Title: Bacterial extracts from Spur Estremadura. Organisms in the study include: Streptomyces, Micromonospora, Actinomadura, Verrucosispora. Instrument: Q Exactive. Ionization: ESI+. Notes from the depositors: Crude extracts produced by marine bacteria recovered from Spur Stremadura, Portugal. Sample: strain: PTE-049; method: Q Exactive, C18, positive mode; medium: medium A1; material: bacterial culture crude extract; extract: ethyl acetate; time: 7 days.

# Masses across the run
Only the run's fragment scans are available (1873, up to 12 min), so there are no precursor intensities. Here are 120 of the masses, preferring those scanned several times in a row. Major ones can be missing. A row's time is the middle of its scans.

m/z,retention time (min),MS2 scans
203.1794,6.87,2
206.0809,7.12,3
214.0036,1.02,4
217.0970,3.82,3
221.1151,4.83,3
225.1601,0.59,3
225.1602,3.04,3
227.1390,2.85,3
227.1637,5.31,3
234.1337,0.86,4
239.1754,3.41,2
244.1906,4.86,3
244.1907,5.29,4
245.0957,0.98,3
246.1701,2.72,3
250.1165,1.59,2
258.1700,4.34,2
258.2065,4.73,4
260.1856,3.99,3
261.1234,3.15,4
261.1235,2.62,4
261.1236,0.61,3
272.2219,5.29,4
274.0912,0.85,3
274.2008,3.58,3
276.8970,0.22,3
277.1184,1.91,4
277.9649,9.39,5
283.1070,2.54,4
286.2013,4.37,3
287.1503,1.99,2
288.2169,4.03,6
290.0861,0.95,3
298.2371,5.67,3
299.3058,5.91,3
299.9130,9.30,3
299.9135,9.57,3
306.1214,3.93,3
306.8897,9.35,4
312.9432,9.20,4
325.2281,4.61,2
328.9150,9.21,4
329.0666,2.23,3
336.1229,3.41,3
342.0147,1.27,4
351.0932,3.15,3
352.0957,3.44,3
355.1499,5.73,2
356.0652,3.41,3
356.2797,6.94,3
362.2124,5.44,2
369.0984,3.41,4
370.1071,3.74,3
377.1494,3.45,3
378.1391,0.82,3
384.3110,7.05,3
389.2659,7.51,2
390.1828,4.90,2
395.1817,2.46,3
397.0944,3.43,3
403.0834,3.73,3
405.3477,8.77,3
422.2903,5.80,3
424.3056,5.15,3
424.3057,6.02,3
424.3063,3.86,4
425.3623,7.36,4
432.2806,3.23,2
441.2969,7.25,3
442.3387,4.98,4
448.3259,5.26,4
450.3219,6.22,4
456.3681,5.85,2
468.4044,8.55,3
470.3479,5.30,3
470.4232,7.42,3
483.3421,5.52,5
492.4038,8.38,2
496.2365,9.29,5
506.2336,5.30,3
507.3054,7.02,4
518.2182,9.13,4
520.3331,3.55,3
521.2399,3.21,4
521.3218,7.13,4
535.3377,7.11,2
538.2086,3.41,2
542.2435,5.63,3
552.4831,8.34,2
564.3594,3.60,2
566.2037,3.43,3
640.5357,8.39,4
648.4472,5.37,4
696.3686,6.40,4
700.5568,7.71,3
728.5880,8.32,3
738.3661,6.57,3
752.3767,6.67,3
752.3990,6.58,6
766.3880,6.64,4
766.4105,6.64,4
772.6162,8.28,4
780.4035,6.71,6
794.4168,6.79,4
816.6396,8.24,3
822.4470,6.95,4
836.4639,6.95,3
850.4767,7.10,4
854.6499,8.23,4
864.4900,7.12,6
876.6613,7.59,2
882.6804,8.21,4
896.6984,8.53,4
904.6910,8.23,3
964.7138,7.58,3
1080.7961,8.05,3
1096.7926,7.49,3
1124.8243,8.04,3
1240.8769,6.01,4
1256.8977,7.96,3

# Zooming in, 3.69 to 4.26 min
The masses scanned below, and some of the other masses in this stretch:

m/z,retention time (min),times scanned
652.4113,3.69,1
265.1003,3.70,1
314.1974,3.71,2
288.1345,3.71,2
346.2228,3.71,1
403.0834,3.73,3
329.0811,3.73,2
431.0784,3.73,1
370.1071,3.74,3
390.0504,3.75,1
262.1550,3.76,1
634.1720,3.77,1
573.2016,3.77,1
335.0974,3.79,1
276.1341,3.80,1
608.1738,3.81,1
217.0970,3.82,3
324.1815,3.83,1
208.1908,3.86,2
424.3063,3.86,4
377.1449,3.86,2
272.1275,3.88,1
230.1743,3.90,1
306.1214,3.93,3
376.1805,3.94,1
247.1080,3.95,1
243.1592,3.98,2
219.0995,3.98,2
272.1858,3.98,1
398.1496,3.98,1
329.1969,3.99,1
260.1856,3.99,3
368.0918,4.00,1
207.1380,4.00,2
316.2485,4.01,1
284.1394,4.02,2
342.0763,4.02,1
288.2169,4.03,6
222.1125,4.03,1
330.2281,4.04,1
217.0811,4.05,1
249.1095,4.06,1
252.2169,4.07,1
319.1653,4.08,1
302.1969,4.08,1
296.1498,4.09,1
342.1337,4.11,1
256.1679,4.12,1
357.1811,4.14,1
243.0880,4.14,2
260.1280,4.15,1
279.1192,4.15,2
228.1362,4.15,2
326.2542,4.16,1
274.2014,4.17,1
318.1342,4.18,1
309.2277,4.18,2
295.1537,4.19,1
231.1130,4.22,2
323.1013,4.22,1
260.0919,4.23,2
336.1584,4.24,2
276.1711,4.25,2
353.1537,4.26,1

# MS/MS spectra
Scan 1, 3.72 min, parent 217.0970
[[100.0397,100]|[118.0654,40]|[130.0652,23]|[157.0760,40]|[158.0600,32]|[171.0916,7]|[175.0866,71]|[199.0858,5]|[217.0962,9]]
The ion is C12H13N2O2+. Class: Indoles and derivatives.
Peak formulas, by exact mass: 217.0962 precursor; 199.0858 C12H11N2O+ loss of H2O; 175.0866 C10H11N2O+ loss of C2H2O; 171.0916 C11H11N2+ loss of CH2O2; 158.0600 C10H8NO+ loss of C2H5NO; 157.0760 C10H9N2+ loss of C2H4O2; 130.0652 C9H8N+ loss of C3H5NO2; 118.0654 C8H8N+ loss of C4H5NO2; 100.0397 C4H6NO2+

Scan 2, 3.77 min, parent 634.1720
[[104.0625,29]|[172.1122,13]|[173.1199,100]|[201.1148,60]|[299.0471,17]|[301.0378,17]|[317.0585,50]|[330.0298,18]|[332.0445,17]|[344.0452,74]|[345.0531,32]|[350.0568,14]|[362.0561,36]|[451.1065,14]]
Small ions: 172.1122 C12H14N+.

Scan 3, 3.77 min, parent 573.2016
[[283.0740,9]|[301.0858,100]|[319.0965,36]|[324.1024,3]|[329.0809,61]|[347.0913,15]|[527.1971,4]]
Formula candidates: C27H33N4O8S+ 0.19.

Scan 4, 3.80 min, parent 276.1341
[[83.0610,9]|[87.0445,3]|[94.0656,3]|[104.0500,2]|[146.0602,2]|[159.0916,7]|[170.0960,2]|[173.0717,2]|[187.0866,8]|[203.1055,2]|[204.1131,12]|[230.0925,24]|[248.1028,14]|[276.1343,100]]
[M+H]+ of C14H17N3O3; best candidate, uncertain: ethyl N-(1,5-dimethyl-3-oxo-2-phenylpyrazol-4-yl)carbamate, CCOC(=O)Nc1c(C)n(C)n(-c2ccccc2)c1=O. Class: Azoles.
Peak formulas, by exact mass: 276.1343 precursor; 248.1028 C12H14N3O3+ loss of C2H4; 230.0925 C12H12N3O2+ loss of C2H6O; 204.1131 C11H14N3O+ loss of C3H4O2; 187.0866 C11H11N2O+ loss of C3H7NO2; 173.0717 C10H9N2O+; 170.0960 C12H12N+; 159.0916 C10H11N2+; 146.0602 C9H8NO+; 104.0500 C7H6N+; 94.0656 C6H8N+; 87.0445 C4H7O2+; 83.0610 C4H7N2+
Candidates for C14H17N3O3 [M+H]+, with the chance of each: 67% ethyl N-(1,5-dimethyl-3-oxo-2-phenylpyrazol-4-yl)carbamate, CCOC(=O)Nc1c(C)n(C)n(-c2ccccc2)c1=O; 33% not listed

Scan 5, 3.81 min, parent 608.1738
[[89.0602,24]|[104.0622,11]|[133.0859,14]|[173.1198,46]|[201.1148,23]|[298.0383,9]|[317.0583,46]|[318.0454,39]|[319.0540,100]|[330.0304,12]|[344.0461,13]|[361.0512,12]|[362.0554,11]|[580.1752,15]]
Small ions: 133.0859 C6H13O3+, 89.0602 C4H9O2+. Formula candidates: C26H30N3O14+ 0.16.

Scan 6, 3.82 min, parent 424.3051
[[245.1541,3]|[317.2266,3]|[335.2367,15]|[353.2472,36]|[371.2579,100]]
Likely 3-Dehydrocholic acid, CC(CCC(=O)O)C1CCC2C3C(O)CC4CC(=O)CCC4(C)C3CC(O)C12C or a close isomer (C24H38O5, [M+NH4]+). Class: Steroids and steroid derivatives.
Peak formulas, by exact mass: 371.2579 C24H35O3+ loss of 2 H2O + NH3; 353.2472 C24H33O2+; 335.2367 C24H31O+
Candidates for C24H38O5 [M+NH4]+, with the chance of each: 34% 3-Dehydrocholic acid, CC(CCC(=O)O)C1CCC2C3C(O)CC4CC(=O)CCC4(C)C3CC(O)C12C; 66% not listed

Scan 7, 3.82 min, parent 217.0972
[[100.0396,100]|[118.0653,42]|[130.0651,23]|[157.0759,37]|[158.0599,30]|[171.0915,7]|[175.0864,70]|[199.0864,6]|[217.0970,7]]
The ion is C12H13N2O2+. Class: Indoles and derivatives.
Peak formulas, by exact mass: 217.0970 precursor; 199.0864 C12H11N2O+ loss of H2O; 175.0864 C10H11N2O+ loss of C2H2O; 171.0915 C11H11N2+ loss of CH2O2; 158.0599 C10H8NO+ loss of C2H5NO; 157.0759 C10H9N2+ loss of C2H4O2; 130.0651 C9H8N+ loss of C3H5NO2; 118.0653 C8H8N+ loss of C4H5NO2; 100.0396 C4H6NO2+

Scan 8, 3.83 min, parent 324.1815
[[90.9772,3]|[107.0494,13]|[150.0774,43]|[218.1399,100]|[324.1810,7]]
Formula candidates: C18H22N5O+ 0.82. If right, neutral C18H21N5O, [M+H]+. Assuming C18H22N5O+: fragment formulas: 218.1399 C11H16N5+, 150.0774 C6H8N5+, 107.0494 C7H7O+.

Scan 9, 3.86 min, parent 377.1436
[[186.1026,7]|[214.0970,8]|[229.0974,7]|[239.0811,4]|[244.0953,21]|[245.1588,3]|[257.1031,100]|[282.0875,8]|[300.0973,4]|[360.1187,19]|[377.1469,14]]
Likely Riboflavin, Cc1cc2nc3c(=O)[nH]c(=O)nc-3n(CC(O)C(O)C(O)CO)c2cc1C (C17H20N4O6, [M+H]+).
Peak formulas, by exact mass: 377.1469 precursor; 360.1187 C17H18N3O6+ loss of NH3; 282.0875 C15H12N3O3+; 229.0974 C13H13N2O2+; 214.0970 C12H12N3O+; 186.1026 C11H12N3+
Candidates for C17H20N4O6 [M+H]+, with the chance of each: 81% Riboflavin, Cc1cc2nc3c(=O)[nH]c(=O)nc-3n(CC(O)C(O)C(O)CO)c2cc1C; 19% not listed

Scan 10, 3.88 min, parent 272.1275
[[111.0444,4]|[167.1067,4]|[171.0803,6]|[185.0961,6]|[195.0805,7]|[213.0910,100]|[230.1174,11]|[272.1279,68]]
Ion C16H18NO3+, likely [M+H]+ of C16H17NO3; structure open.
Peak formulas, by exact mass: 272.1279 precursor; 230.1174 C14H16NO2+ loss of C2H2O; 213.0910 C14H13O2+ loss of C2H5NO; 195.0805 C14H11O+ loss of C2H7NO2; 185.0961 C13H13O+ loss of C3H5NO2; 171.0803 C12H11O+

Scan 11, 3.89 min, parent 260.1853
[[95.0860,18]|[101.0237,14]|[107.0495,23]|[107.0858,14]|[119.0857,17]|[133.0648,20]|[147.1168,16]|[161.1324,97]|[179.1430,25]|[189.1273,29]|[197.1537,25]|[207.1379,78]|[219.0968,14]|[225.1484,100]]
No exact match. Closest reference: a known compound, CCCCCCC(O)CC=CC(=O)O ([M+CH3CN+H]+ 242.1751), shifted by +18.0106 (+H2O). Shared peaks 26, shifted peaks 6. That gives C13H26NO4+. Treat the relationship as a lead only.
Peak formulas, by exact mass: 225.1484 C13H21O3+ loss of H2O + NH3; 207.1379 C13H19O2+ loss of 2 H2O + NH3; 197.1537 C12H21O2+ loss of CH5NO2; 189.1273 C13H17O+; 179.1430 C12H19O+; 161.1324 C12H17+; 147.1168 C11H15+; 133.0648 C9H9O+; 119.0857 C9H11+; 107.0858 C8H11+; 107.0495 C7H7O+; 95.0860 C7H11+

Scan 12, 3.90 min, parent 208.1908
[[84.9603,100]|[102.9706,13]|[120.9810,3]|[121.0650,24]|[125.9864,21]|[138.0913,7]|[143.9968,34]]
Best ion formula, uncertain: C10H26NO3+. The call may need more than this one scan. Much of the strong signal is not assigned to this ion.

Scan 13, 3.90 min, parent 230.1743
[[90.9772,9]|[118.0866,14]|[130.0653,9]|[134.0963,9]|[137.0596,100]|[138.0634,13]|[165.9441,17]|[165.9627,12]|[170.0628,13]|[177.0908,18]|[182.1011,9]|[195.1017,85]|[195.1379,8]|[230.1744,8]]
Best ion formula, uncertain: C12H24NO3+. This scan alone may not settle the call. Much of the strong signal is not assigned to this ion.

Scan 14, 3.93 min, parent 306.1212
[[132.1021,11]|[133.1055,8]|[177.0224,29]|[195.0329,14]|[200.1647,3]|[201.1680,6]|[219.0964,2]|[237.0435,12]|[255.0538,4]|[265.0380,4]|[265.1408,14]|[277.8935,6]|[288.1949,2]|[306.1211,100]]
The ion is C16H17N3NaO2+. This ion alone may not settle the call.

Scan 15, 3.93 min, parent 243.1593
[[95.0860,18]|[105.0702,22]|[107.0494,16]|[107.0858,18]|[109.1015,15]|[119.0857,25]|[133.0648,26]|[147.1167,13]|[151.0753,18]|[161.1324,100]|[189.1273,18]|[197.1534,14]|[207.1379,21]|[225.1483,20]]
The ion is C13H23O4+.
Peak formulas, by exact mass: 225.1483 C13H21O3+ loss of H2O; 207.1379 C13H19O2+ loss of 2 H2O; 197.1534 C12H21O2+ loss of CH2O2; 189.1273 C13H17O+ loss of 3 H2O; 161.1324 C12H17+; 147.1167 C11H15+; 133.0648 C9H9O+; 119.0857 C9H11+; 109.1015 C8H13+; 107.0858 C8H11+; 107.0494 C7H7O+; 105.0702 C8H9+; 95.0860 C7H11+

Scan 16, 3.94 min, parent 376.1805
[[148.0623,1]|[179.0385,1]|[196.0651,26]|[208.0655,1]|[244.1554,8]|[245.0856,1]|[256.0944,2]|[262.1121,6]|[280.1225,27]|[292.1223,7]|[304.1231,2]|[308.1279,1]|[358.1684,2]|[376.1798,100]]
Unassigned.

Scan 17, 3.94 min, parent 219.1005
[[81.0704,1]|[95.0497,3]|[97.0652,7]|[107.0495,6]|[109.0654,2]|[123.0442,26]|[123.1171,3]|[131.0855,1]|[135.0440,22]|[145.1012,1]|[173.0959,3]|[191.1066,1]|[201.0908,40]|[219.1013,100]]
Best ion formula, uncertain: C13H15O3+.
Peak formulas, by exact mass: 219.1013 precursor; 201.0908 C13H13O2+ loss of H2O; 173.0959 C12H13O+ loss of CH2O2; 135.0440 C8H7O2+ loss of C5H8O; 123.0442 C7H7O2+ loss of C6H8O; 109.0654 C7H9O+; 107.0495 C7H7O+; 97.0652 C6H9O+; 95.0497 C6H7O+

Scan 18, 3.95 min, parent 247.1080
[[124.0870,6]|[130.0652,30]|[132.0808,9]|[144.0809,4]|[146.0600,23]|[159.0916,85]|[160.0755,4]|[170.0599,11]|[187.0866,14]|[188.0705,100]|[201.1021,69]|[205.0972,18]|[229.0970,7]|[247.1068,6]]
[M+H]+, C13H14N2O3, CC(=O)NC(Cc1c[nH]c2ccccc12)C(=O)O, N-Acetyltryptophan [level 2]. Compound class: Organic acids and derivatives / Carboxylic acids and derivatives.
Peak formulas, by exact mass: 247.1068 precursor; 229.0970 C13H13N2O2+ loss of H2O; 205.0972 C11H13N2O2+ loss of C2H2O; 201.1021 C12H13N2O+ loss of CH2O2; 188.0705 C11H10NO2+ (piece *C(Cc1c[nH]c2ccccc12)C(=O)O); 187.0866 C11H11N2O+ loss of C2H4O2; 170.0599 C11H8NO+ loss of C2H7NO2; 160.0755 C10H10NO+ loss of C3H5NO2; 159.0916 C10H11N2+ tryptophan immonium; 146.0600 C9H8NO+; 144.0809 C10H10N+; 132.0808 C9H10N+ (piece *Cc1c[nH]c2ccccc12); 130.0652 C9H8N+ indolylmethyl (quinolinium)

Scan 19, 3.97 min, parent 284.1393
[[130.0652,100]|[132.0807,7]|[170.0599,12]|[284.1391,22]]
Neutral formula C16H17N3O2 ([M+H]+); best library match cyclo(L-Trp-L-Pro), SMILES O=C1NC(Cc2c[nH]c3ccccc23)C(=O)N2CCCC12. Class: Carboxylic acids and derivatives.
Peak formulas, by exact mass: 284.1391 precursor; 170.0599 C11H8NO+; 132.0807 C9H10N+ (piece *Cc1c[nH]c2ccccc12); 130.0652 C9H8N+ indolylmethyl (quinolinium)

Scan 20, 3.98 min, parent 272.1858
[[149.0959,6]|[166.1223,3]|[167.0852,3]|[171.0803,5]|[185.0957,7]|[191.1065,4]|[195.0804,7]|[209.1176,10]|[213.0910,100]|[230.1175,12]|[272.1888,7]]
Best ion formula, uncertain: C14H26NO4+. The call may need more than this one scan. Much of the strong signal is not assigned to this ion.

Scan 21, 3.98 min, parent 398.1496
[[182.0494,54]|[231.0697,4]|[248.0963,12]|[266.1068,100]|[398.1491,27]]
Likely 2-Methylthioribosyl-trans-zeatin, CSc1nc(NCC=C(C)CO)c2ncn(C3OC(CO)C(O)C3O)c2n1 (C16H23N5O5S, [M+H]+).
Peak formulas, by exact mass: 398.1491 precursor; 266.1068 C11H16N5OS+ (piece *n1cnc2c(NCC=C(C)CO)nc(SC)nc21); 182.0494 C6H8N5S+
Candidates for C16H23N5O5S [M+H]+, with the chance of each: 71% 2-Methylthioribosyl-trans-zeatin, CSc1nc(NCC=C(C)CO)c2ncn(C3OC(CO)C(O)C3O)c2n1; 29% not listed

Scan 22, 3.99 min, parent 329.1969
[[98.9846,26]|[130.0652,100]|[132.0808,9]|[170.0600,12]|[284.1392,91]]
Precursor loses C2H7N to 284.1392. Small ions: 132.0808 C9H10N+, 130.0652 C9H8N+. Formula candidates: C18H25N4O2+ 0.44.

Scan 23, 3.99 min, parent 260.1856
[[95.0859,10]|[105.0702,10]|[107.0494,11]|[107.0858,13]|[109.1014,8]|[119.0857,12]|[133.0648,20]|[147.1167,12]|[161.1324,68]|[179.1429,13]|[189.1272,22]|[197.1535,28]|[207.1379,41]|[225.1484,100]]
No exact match. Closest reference: a known compound, CCCCCCC(O)CC=CC(=O)O ([M+CH3CN+H]+ 242.1751), shifted by +18.0106 (+H2O). 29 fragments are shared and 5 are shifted. That gives C13H26NO4+. The link is tentative.
Peak formulas, by exact mass: 225.1484 C13H21O3+ loss of H2O + NH3; 207.1379 C13H19O2+ loss of 2 H2O + NH3; 197.1535 C12H21O2+ loss of CH5NO2; 189.1272 C13H17O+; 179.1429 C12H19O+; 161.1324 C12H17+; 147.1167 C11H15+; 133.0648 C9H9O+; 119.0857 C9H11+; 109.1014 C8H13+; 107.0858 C8H11+; 107.0494 C7H7O+; 105.0702 C8H9+; 95.0859 C7H11+

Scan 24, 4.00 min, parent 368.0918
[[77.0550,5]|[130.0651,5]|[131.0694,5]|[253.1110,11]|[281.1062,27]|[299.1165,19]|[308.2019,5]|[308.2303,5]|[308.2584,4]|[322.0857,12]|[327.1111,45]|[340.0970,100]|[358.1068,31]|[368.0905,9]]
Precursor loses CO to 340.0970, CH2O2 to 322.0857. Small ions: 130.0651 C9H8N+.

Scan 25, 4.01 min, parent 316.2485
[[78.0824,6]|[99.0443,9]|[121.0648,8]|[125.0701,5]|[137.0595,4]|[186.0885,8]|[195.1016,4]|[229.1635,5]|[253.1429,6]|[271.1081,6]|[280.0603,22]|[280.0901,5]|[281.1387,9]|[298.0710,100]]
Small ions: 99.0443 C5H7O2+.

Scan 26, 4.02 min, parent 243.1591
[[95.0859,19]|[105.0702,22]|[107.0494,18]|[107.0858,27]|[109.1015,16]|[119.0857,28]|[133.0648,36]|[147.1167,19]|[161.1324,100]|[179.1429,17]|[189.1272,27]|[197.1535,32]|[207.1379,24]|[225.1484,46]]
Ion C13H23O4+, likely [M+H]+ of C13H22O4; structure open.
Peak formulas, by exact mass: 225.1484 C13H21O3+ loss of H2O; 207.1379 C13H19O2+ loss of 2 H2O; 197.1535 C12H21O2+ loss of CH2O2; 189.1272 C13H17O+ loss of 3 H2O; 179.1429 C12H19O+ loss of CH2O2 + H2O; 161.1324 C12H17+; 147.1167 C11H15+; 133.0648 C9H9O+; 119.0857 C9H11+; 109.1015 C8H13+; 107.0858 C8H11+; 107.0494 C7H7O+; 105.0702 C8H9+; 95.0859 C7H11+

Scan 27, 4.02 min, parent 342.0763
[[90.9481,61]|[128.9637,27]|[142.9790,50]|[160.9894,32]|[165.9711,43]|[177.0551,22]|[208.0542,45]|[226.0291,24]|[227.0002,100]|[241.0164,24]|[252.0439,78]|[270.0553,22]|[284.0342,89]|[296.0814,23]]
Reads as iron adduct ion (FeC14H22O6+).

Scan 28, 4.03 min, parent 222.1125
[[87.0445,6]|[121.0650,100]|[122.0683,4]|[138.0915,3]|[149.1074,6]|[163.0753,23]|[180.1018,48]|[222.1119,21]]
Ion C12H16NO3+, likely [M+H]+ of C12H15NO3; structure open.
Peak formulas, by exact mass: 222.1119 precursor; 180.1018 C10H14NO2+ loss of C2H2O; 163.0753 C10H11O2+ loss of C2H5NO; 121.0650 C8H9O+; 87.0445 C4H7O2+
Candidates for C12H15NO3 [M+H]+, with the chance of each: 43% N,O-Diacetyltyramine, CC(=O)NCCc1ccc(OC(C)=O)cc1; 57% not listed

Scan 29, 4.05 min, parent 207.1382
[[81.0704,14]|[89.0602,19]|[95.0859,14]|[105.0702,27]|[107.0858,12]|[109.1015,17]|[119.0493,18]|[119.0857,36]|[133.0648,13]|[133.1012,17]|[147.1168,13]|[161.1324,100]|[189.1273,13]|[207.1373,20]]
Appears at about the same time as scan 26, and the two masses fit one molecule, C13H22O4, as [M+H]+ there and [M+H-2H2O]+ here. That would make the ion C13H19O2+.
Peak formulas, by exact mass: 207.1373 precursor; 189.1273 C13H17O+ loss of H2O; 161.1324 C12H17+ loss of CH2O2; 147.1168 C11H15+ loss of C2H4O2; 133.1012 C10H13+ loss of C3H6O2; 133.0648 C9H9O+ loss of C4H10O; 119.0857 C9H11+ loss of C4H8O2; 119.0493 C8H7O+ loss of C5H12O; 109.1015 C8H13+ loss of C5H6O2; 107.0858 C8H11+; 105.0702 C8H9+; 95.0859 C7H11+; 81.0704 C6H9+

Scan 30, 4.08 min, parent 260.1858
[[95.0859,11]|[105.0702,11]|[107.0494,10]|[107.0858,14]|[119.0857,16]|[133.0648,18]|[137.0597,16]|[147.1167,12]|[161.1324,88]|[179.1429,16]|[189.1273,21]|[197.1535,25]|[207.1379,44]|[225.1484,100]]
Comes out with scan 26, and the two masses fit one molecule, C13H22O4, as [M+H]+ there and [M+NH4]+ here. So this ion is probably C13H26NO4+.
Peak formulas, by exact mass: 225.1484 C13H21O3+ loss of H2O + NH3; 207.1379 C13H19O2+ loss of 2 H2O + NH3; 197.1535 C12H21O2+ loss of CH5NO2; 189.1273 C13H17O+; 179.1429 C12H19O+; 161.1324 C12H17+; 147.1167 C11H15+; 137.0597 C8H9O2+; 133.0648 C9H9O+; 119.0857 C9H11+; 107.0858 C8H11+; 107.0494 C7H7O+; 105.0702 C8H9+; 95.0859 C7H11+

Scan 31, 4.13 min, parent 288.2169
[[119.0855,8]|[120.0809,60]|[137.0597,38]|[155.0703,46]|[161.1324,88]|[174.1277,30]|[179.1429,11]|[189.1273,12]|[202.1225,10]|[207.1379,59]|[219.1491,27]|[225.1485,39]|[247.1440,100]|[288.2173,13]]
The ion is C15H30NO4+.
Peak formulas, by exact mass: 288.2173 precursor; 225.1485 C13H21O3+; 207.1379 C13H19O2+; 189.1273 C13H17O+; 179.1429 C12H19O+; 174.1277 C12H16N+; 161.1324 C12H17+; 155.0703 C8H11O3+; 137.0597 C8H9O2+; 119.0855 C9H11+

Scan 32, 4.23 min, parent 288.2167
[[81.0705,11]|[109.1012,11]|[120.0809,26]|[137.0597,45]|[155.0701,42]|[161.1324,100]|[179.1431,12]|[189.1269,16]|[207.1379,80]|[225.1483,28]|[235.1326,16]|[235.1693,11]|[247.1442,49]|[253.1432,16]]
The ion is C15H30NO4+.
Peak formulas, by exact mass: 235.1693 C15H23O2+ loss of 2 H2O + NH3; 225.1483 C13H21O3+; 207.1379 C13H19O2+; 189.1269 C13H17O+; 179.1431 C12H19O+; 161.1324 C12H17+; 155.0701 C8H11O3+; 137.0597 C8H9O2+; 109.1012 C8H13+; 81.0705 C6H9+

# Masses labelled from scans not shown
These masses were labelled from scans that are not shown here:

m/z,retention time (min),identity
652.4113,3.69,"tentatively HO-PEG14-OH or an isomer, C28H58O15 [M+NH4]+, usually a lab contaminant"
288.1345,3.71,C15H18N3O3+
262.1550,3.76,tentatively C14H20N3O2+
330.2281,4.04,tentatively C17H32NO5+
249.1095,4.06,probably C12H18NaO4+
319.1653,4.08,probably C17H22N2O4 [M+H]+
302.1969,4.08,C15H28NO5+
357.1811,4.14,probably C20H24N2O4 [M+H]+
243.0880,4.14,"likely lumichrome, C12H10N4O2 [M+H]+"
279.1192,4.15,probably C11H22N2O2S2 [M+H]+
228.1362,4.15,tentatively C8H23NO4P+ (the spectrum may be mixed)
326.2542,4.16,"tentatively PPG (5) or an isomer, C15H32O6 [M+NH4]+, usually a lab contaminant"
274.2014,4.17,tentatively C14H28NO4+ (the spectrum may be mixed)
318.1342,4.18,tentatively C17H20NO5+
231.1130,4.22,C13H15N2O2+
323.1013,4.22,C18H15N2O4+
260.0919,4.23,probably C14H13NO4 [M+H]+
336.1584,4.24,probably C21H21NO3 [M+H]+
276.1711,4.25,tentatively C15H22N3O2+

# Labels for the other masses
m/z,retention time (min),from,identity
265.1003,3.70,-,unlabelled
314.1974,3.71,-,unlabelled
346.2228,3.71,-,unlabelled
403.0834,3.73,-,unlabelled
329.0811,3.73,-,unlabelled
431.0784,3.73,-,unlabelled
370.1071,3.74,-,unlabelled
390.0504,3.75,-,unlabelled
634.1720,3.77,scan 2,unlabelled
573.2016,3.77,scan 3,unlabelled
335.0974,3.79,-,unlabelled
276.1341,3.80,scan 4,"tentatively ethyl N-(1,5-dimethyl-3-oxo-2-phenylpyrazol-4-yl)carbamate, C14H17N3O3 [M+H]+"
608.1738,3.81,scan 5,unlabelled
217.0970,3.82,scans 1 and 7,C12H13N2O2+
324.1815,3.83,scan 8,unlabelled
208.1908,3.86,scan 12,tentatively C10H26NO3+ (the spectrum may be mixed)
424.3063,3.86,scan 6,"likely 3-Dehydrocholic acid or an isomer, C24H38O5 [M+NH4]+"
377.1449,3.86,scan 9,"likely Riboflavin, C17H20N4O6 [M+H]+"
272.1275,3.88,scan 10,probably C16H17NO3 [M+H]+
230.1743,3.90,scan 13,tentatively C12H24NO3+ (the spectrum may be mixed)
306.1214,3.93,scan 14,probably C16H17N3NaO2+
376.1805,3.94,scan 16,unlabelled
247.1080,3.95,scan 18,"putatively N-Acetyltryptophan, C13H14N2O3 [M+H]+"
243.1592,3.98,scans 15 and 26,probably C13H22O4 [M+H]+
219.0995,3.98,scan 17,tentatively C13H15O3+
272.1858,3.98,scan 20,tentatively C14H26NO4+ (the spectrum may be mixed)
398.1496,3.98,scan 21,"likely 2-Methylthioribosyl-trans-zeatin, C16H23N5O5S [M+H]+"
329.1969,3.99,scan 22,unlabelled
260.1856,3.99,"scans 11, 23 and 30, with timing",probably [M+NH4]+ of the molecule that gives 243.1592 (C13H22O4)
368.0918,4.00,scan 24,unlabelled
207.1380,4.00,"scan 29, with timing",probably [M+H-2H2O]+ of the molecule that gives 243.1592 (C13H22O4)
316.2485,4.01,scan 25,unlabelled
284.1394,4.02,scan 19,"putatively cyclo(L-Trp-L-Pro), C16H17N3O2 [M+H]+"
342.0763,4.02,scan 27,probably an iron adduct ion
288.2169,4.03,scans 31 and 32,C15H30NO4+
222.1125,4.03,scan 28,probably C12H15NO3 [M+H]+
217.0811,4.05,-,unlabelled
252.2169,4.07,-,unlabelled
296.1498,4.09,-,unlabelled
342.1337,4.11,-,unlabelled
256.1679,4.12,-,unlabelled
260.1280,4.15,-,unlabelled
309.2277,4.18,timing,"probably [M+H]+ of the molecule that gives 326.2542 (tentatively PPG (5) or an isomer), usually a lab contaminant"
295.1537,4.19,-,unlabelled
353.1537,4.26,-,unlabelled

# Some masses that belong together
- At 3.98 min, 3 masses probably come from one molecule, C13H22O4: 243.1592 [M+H]+, 260.1856 [M+NH4]+ and 207.1380 [M+H-2H2O]+.
- At 4.16 min, 2 masses probably come from one molecule, tentatively PPG (5) or an isomer (C15H32O6), usually a lab contaminant: 326.2542 [M+NH4]+ and 309.2277 [M+H]+.